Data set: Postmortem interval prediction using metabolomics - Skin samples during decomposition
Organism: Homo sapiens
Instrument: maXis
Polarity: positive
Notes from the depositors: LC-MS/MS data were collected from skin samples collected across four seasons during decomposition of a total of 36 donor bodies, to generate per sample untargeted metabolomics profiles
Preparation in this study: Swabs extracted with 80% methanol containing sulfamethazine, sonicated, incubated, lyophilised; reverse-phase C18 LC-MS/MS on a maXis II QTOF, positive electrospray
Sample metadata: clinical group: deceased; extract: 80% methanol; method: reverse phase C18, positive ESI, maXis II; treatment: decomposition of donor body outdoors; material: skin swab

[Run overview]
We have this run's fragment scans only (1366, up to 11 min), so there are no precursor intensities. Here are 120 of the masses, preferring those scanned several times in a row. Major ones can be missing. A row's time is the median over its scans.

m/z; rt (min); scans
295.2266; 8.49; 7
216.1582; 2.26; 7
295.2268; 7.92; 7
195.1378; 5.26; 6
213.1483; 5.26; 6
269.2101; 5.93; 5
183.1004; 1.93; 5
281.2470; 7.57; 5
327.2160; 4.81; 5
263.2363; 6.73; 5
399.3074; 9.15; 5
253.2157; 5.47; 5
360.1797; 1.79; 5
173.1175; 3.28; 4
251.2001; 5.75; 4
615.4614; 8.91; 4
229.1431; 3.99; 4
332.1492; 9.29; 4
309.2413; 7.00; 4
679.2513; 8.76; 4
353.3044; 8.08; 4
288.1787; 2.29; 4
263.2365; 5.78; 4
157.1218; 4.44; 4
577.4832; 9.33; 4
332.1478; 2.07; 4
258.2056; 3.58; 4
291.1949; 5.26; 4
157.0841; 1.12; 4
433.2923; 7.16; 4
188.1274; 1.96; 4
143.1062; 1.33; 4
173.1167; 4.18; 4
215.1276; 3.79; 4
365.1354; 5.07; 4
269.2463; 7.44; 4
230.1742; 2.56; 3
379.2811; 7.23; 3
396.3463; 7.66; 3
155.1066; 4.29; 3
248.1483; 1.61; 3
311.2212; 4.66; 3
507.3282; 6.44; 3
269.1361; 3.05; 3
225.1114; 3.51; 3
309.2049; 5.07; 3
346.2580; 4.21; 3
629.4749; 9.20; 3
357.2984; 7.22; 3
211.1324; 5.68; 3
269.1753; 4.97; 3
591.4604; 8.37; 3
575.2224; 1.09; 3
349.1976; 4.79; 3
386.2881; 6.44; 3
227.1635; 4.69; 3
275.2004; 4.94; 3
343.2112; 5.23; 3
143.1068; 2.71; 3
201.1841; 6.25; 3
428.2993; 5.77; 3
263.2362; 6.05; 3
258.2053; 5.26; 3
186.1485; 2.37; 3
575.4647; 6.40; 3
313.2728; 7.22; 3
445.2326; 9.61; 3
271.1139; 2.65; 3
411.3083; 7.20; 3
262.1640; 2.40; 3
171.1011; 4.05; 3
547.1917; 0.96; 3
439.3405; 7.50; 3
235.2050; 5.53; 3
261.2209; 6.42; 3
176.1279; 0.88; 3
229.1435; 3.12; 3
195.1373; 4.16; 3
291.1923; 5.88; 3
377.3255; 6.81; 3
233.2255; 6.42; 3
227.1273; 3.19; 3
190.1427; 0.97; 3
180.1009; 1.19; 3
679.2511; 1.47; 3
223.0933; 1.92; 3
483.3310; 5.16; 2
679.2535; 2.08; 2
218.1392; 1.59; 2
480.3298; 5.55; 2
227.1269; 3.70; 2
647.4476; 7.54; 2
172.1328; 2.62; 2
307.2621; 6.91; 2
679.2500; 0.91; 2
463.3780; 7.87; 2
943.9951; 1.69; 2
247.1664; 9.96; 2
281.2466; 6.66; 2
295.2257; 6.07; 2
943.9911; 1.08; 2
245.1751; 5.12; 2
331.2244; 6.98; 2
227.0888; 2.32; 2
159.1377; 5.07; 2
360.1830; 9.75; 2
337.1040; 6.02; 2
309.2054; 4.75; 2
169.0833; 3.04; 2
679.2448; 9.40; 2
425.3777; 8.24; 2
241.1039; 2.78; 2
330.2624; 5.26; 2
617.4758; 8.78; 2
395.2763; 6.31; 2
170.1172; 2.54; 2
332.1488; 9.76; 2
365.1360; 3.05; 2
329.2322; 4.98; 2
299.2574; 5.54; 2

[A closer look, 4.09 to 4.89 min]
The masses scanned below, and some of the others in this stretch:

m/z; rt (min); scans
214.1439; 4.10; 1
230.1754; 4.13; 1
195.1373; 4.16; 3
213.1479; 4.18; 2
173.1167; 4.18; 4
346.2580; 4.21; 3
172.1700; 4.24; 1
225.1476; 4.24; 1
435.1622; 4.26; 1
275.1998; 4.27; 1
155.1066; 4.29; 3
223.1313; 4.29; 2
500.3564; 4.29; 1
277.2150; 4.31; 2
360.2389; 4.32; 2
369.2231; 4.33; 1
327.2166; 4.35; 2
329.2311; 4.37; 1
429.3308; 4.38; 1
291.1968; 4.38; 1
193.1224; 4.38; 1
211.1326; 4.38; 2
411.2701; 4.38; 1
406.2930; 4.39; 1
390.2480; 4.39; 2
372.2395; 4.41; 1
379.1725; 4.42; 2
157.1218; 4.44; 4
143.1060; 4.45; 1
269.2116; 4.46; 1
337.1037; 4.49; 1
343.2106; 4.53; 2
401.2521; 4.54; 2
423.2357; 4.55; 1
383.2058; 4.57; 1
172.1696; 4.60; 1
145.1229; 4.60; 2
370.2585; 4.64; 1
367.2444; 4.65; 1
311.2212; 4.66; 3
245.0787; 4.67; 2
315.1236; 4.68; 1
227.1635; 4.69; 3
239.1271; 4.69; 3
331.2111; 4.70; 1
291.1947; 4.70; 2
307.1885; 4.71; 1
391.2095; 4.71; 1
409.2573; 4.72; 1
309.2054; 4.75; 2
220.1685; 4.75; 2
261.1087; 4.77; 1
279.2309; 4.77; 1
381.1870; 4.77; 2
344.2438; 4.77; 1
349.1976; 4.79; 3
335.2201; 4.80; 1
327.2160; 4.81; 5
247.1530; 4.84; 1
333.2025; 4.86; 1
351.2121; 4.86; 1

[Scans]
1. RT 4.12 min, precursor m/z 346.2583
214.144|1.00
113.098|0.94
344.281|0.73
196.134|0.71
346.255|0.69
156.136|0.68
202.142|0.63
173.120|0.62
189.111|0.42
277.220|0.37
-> The ion is C18H36NO5+. This scan alone may not settle the call. Much of the strong signal is not assigned to this ion.

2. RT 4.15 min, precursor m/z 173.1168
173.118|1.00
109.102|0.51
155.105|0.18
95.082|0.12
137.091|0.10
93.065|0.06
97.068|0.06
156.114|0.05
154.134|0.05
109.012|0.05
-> Ion C9H17O3+, likely [M+H]+ of C9H16O3; structure open. This scan alone may not settle the call. (p = 0.88).
Annotated peaks: m/z 173.118 C9H17O3+ precursor | m/z 155.105 C9H15O2+ loss of H2O | m/z 109.102 C8H13+ loss of CH2O2 + H2O

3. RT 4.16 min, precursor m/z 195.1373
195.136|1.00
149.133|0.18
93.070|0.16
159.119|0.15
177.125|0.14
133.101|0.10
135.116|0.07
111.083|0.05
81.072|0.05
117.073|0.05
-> The ion is C12H19O2+. (p = 1.00).
Annotated peaks: m/z 195.136 C12H19O2+ precursor | m/z 159.119 C12H15+ loss of 2 H2O | m/z 149.133 C11H17+ loss of CH2O2 | m/z 135.116 C10H15+ loss of C2H4O2 | m/z 133.101 C10H13+ loss of C2H6O2 | m/z 93.070 C7H9+

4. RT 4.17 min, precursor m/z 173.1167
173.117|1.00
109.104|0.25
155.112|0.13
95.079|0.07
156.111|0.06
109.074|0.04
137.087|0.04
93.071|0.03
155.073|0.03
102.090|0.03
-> The ion is C9H17O3+. This scan alone may not settle the call.

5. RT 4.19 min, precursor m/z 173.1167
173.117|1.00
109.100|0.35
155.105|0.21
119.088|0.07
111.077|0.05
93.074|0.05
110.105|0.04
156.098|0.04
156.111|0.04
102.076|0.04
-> Ion C9H17O3+, likely [M+H]+ of C9H16O3; structure open. This scan alone may not settle the call. (p = 0.88).
Annotated peaks: m/z 173.117 C9H17O3+ precursor | m/z 155.105 C9H15O2+ loss of H2O | m/z 109.100 C8H13+ loss of CH2O2 + H2O

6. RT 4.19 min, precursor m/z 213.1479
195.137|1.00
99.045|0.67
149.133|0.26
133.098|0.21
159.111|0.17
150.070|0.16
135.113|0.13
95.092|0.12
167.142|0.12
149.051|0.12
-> Precursor loses H2O to 195.137, CH2O2 to 167.142, CH2O2 + H2O to 149.133. Tentative formulas, best first: C12H21O3+ 0.92. Under C12H21O3+: assigned product ions: 195.137 C12H19O2+, 167.142 C11H19O+, 149.133 C11H17+, 99.045 C5H7O2+. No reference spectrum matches.

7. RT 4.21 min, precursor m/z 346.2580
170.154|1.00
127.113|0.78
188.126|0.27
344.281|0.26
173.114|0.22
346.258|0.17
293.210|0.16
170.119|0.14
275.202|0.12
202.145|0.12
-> Ion formula probably C18H36NO5+. (p = 0.73).
Annotated peaks: m/z 346.258 C18H36NO5+ precursor | m/z 293.210 C18H29O3+ loss of 2 H2O + NH3 | m/z 275.202 C18H27O2+ | m/z 202.145 C10H20NO3+ | m/z 170.154 C10H20NO+ | m/z 170.119 C9H16NO2+ | m/z 127.113 C8H15O+

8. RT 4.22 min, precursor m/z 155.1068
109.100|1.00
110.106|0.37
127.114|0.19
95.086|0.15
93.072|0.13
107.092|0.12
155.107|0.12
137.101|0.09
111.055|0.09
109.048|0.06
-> Ion C9H15O2+, likely [M+H]+ of C9H14O2; structure open. This scan alone may not settle the call. (p = 0.84).
Annotated peaks: m/z 155.107 C9H15O2+ precursor | m/z 109.100 C8H13+ loss of CH2O2 | m/z 95.086 C7H11+ loss of C2H4O2

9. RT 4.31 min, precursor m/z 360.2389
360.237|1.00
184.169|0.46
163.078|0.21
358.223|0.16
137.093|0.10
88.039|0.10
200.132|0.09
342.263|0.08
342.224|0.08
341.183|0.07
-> Ion formula probably C18H34NO6+. The call may need more than this one scan.

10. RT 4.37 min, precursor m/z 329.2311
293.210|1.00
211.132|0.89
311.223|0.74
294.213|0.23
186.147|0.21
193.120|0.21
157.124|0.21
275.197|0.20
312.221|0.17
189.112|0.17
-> Ion C18H33O5+, likely [M+H]+ of C18H32O5; structure open. (p = 0.82).
Annotated peaks: m/z 311.223 C18H31O4+ loss of H2O | m/z 293.210 C18H29O3+ loss of 2 H2O | m/z 211.132 C12H19O3+ | m/z 189.112 C9H17O4+ | m/z 157.124 C9H17O2+

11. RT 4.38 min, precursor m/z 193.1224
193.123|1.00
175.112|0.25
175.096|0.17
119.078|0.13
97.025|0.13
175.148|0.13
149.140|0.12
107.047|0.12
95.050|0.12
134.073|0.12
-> Ion formula probably C12H17O2+.

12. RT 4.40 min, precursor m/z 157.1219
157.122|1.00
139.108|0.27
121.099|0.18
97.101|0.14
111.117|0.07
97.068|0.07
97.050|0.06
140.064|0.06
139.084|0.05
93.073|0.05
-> The ion is C9H17O2+. This scan alone may not settle the call.

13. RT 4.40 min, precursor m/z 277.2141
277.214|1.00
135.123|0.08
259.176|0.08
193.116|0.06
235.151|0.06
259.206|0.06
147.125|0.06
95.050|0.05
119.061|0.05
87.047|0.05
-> Ion formula probably C18H29O2+. This scan alone may not settle the call.

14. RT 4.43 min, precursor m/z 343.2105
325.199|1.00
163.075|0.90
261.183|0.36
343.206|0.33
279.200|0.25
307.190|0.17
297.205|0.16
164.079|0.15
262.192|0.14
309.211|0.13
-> Ion formula probably C18H31O6+. This scan alone may not settle the call. (p = 0.83).
Annotated peaks: m/z 325.199 C18H29O5+ loss of H2O | m/z 307.190 C18H27O4+ loss of 2 H2O | m/z 297.205 C17H29O4+ loss of CH2O2 | m/z 261.183 C17H25O2+ | m/z 163.075 C10H11O2+

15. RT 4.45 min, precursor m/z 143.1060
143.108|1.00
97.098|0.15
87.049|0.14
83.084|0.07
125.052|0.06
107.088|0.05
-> Ion C8H15O2+, likely [M+H]+ of C8H14O2; structure open.

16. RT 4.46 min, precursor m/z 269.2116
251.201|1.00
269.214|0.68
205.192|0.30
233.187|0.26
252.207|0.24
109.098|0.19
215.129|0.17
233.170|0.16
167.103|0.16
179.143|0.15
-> Ion formula probably C16H29O3+. Much of the strong signal is not assigned to this ion.

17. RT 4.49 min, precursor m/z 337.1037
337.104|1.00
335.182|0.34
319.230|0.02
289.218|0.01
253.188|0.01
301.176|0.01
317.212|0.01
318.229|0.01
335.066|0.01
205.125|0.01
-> Ion formula probably C18H18NaO5+. Another ion of the same compound would help confirm this.

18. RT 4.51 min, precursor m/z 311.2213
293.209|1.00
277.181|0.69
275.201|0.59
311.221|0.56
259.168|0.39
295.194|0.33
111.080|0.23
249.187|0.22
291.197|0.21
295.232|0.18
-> Ion formula probably C18H31O4+. (p = 0.87).
Annotated peaks: m/z 311.221 C18H31O4+ precursor | m/z 293.209 C18H29O3+ loss of H2O | m/z 277.181 C17H25O3+ | m/z 275.201 C18H27O2+ loss of 2 H2O | m/z 259.168 C17H23O2+ | m/z 249.187 C16H25O2+ loss of C2H6O2 | m/z 111.080 C7H11O+

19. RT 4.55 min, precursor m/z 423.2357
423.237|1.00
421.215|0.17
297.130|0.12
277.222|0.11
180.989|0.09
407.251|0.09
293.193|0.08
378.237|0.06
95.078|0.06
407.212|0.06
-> Ion formula probably C21H36NaO7+. Another ion of the same compound would help confirm this.

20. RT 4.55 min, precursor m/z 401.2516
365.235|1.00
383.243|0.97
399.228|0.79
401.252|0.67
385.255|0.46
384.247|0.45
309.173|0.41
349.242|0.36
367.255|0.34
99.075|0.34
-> Ion formula probably C21H37O7+. This scan alone may not settle the call. Much of the strong signal is not assigned to this ion.

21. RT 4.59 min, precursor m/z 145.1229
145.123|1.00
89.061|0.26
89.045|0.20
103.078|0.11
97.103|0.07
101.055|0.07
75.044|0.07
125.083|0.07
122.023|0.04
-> The ion is C8H17O2+. This scan alone may not settle the call.

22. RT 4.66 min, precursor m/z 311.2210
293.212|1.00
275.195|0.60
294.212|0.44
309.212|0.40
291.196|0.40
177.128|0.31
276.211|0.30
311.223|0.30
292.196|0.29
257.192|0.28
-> The ion is C18H31O4+.

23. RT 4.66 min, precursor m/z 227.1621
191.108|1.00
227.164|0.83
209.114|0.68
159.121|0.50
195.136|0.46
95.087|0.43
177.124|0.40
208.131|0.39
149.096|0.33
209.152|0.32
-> Ion formula probably C13H23O3+. This scan alone may not settle the call. Much of the strong signal is not assigned to this ion.

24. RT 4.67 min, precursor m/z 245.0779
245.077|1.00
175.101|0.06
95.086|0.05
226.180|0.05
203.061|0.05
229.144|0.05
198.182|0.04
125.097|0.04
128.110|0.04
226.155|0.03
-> Ion formula probably C12H14NaO4+. Another ion of the same compound would help confirm this.

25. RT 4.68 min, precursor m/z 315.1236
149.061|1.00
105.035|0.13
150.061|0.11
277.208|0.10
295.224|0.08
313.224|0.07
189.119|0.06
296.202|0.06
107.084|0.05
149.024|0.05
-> [M+H]+ of C18H18O5, probably Diethylene glycol dibenzoate, O=C(OCCOCCOC(=O)c1ccccc1)c1ccccc1. This scan alone may not settle the call. (p = 0.87).
Possible structures for C18H18O5 [M+H]+ (probability): Diethylene glycol dibenzoate, O=C(OCCOCCOC(=O)c1ccccc1)c1ccccc1: 0.87 | not listed: 0.13
Annotated peaks: m/z 149.061 C9H9O2+ | m/z 149.024 C8H5O3+ | m/z 107.084 C8H11+

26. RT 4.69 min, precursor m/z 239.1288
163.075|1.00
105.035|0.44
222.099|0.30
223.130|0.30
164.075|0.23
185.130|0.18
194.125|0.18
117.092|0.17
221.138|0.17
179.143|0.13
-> Ion C13H19O4+, likely [M+H]+ of C13H18O4; structure open. This scan alone may not settle the call. (p = 0.83).
Possible structures for C13H18O4 [M+H]+ (probability): 1-(2-hydroxypropoxy)propan-2-yl benzoate, CC(O)COCC(C)OC(=O)c1ccccc1: 0.31 | 1-(1-hydroxypropan-2-yloxy)propan-2-yl benzoate, CC(CO)OCC(C)OC(=O)c1ccccc1: 0.07 | not listed: 0.62
Annotated peaks: m/z 163.075 C10H11O2+ loss of C3H8O2 | m/z 117.092 C6H13O2+ | m/z 105.035 C7H5O+

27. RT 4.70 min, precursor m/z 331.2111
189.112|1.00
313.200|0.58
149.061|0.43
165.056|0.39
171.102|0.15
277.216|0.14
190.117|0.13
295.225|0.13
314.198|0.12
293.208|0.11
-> Ion formula probably C17H31O6+. This scan alone may not settle the call. (p = 0.68).
Annotated peaks: m/z 313.200 C17H29O5+ loss of H2O | m/z 189.112 C9H17O4+ | m/z 171.102 C9H15O3+ | m/z 165.056 C9H9O3+ | m/z 149.061 C9H9O2+

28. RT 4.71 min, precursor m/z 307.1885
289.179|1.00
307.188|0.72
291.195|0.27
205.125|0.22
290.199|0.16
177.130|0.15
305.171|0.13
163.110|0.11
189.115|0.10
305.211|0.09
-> Ion formula probably C18H27O4+. This scan alone may not settle the call.

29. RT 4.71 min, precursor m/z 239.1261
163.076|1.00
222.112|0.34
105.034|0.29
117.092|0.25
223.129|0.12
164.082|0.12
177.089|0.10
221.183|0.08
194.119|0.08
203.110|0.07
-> Ion formula probably C13H19O4+. (p = 0.59).
Possible structures for C13H18O4 [M+H]+ (probability): 1-(2-hydroxypropoxy)propan-2-yl benzoate, CC(O)COCC(C)OC(=O)c1ccccc1: 0.37 | 1-(1-hydroxypropan-2-yloxy)propan-2-yl benzoate, CC(CO)OCC(C)OC(=O)c1ccccc1: 0.04 | not listed: 0.59
Annotated peaks: m/z 163.076 C10H11O2+ loss of C3H8O2 | m/z 117.092 C6H13O2+ | m/z 105.034 C7H5O+

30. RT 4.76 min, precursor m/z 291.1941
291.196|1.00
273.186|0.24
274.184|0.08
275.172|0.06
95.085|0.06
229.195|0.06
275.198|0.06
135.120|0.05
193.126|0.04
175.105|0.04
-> The ion is C18H27O3+.

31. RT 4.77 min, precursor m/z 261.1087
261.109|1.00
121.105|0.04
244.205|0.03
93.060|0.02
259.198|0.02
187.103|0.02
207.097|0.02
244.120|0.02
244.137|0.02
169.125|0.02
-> The ion is C13H18NaO4+. Another ion of the same compound would help confirm this.

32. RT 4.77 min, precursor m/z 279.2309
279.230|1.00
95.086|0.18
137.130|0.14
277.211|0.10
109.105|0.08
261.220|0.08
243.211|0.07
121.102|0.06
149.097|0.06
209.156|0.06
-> The ion is C18H31O2+.

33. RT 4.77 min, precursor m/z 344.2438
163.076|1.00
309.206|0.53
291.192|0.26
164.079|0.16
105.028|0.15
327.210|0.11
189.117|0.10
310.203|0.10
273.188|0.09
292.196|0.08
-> Ion formula probably C18H34NO5+. (p = 0.54).
Annotated peaks: m/z 310.203 C17H28NO4+ | m/z 309.206 C18H29O4+ loss of H2O + NH3 | m/z 273.188 C18H25O2+ | m/z 163.076 C10H11O2+

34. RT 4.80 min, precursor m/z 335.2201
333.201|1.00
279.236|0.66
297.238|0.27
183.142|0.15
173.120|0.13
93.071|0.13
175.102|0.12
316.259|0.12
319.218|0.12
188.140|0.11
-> Low-mass fragments fit 93.071 C7H9+. No formula scored well. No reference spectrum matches.

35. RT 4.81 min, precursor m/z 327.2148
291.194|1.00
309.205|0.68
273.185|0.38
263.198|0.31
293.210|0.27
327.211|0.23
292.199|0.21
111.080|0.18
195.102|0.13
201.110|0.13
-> Ion formula probably C18H31O5+. (p = 0.86).
Annotated peaks: m/z 309.205 C18H29O4+ loss of H2O | m/z 291.194 C18H27O3+ loss of 2 H2O | m/z 273.185 C18H25O2+ loss of 3 H2O | m/z 263.198 C17H27O2+ loss of CH2O2 + H2O | m/z 201.110 C10H17O4+ | m/z 195.102 C11H15O3+ | m/z 111.080 C7H11O+

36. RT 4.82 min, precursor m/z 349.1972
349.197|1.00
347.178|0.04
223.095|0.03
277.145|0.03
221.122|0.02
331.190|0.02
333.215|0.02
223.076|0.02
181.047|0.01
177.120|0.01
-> Ion formula probably C18H30NaO5+. Another ion of the same compound would help confirm this.

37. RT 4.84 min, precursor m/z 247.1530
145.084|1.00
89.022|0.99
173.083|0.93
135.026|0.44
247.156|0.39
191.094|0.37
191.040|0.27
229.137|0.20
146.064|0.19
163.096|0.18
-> The ion is C12H23O5+. This scan alone may not settle the call.

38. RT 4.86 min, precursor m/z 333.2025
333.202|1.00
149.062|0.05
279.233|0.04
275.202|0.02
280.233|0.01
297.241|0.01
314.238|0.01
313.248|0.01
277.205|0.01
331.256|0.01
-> No formula scored well. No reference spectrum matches.

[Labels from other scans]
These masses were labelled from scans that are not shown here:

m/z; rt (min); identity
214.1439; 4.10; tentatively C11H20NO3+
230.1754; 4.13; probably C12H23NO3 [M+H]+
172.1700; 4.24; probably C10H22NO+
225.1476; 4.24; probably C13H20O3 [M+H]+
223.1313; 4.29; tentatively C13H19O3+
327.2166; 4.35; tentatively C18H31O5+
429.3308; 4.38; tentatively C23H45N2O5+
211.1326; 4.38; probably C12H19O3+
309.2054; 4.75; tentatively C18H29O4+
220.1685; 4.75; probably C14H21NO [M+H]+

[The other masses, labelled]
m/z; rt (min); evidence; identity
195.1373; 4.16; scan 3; C12H19O2+
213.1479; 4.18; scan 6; unassigned
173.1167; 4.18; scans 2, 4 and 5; probably C9H16O3 [M+H]+
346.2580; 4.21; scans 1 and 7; probably C18H36NO5+ (the spectrum may be mixed)
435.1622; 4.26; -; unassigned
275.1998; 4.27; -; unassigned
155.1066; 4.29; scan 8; probably C9H14O2 [M+H]+
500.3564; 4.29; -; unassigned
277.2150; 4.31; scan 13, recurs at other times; tentatively C18H29O2+ (perhaps background, or a peak's tail)
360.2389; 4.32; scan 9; tentatively C18H34NO6+
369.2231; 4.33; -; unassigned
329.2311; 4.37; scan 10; probably C18H32O5 [M+H]+
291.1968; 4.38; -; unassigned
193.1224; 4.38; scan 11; tentatively C12H17O2+
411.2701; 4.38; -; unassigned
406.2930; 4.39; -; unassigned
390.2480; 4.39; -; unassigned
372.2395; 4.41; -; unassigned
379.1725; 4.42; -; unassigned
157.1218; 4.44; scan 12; probably C9H17O2+
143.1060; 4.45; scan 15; probably C8H14O2 [M+H]+
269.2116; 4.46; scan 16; tentatively C16H29O3+ (the spectrum may be mixed)
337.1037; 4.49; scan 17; tentatively C18H18NaO5+
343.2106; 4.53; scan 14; tentatively C18H31O6+
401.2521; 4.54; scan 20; tentatively C21H37O7+ (the spectrum may be mixed)
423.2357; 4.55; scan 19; tentatively C21H36NaO7+
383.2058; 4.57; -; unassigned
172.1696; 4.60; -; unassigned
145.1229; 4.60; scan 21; probably C8H17O2+
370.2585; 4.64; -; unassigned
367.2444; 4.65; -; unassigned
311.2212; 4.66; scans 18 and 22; tentatively C18H31O4+
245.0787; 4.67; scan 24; tentatively C12H14NaO4+
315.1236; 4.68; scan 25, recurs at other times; likely Diethylene glycol dibenzoate, C18H18O5 [M+H]+, usually a lab contaminant (perhaps background, or a peak's tail)
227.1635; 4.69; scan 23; tentatively C13H23O3+ (the spectrum may be mixed)
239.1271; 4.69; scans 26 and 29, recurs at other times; probably C13H18O4 [M+H]+ (perhaps background, or a peak's tail)
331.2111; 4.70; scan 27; tentatively C17H31O6+
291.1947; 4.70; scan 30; probably C18H27O3+
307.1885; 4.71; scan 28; tentatively C18H27O4+
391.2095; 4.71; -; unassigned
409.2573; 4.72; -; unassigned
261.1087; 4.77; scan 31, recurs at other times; probably C13H18NaO4+ (perhaps background, or a peak's tail)
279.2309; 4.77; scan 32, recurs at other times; probably C18H31O2+ (perhaps background, or a peak's tail)
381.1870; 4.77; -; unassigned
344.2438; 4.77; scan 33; tentatively C18H34NO5+
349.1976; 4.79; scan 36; tentatively C18H30NaO5+
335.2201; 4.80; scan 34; unassigned
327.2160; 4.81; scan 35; tentatively C18H31O5+
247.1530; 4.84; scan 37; probably C12H23O5+
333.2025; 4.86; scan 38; unassigned
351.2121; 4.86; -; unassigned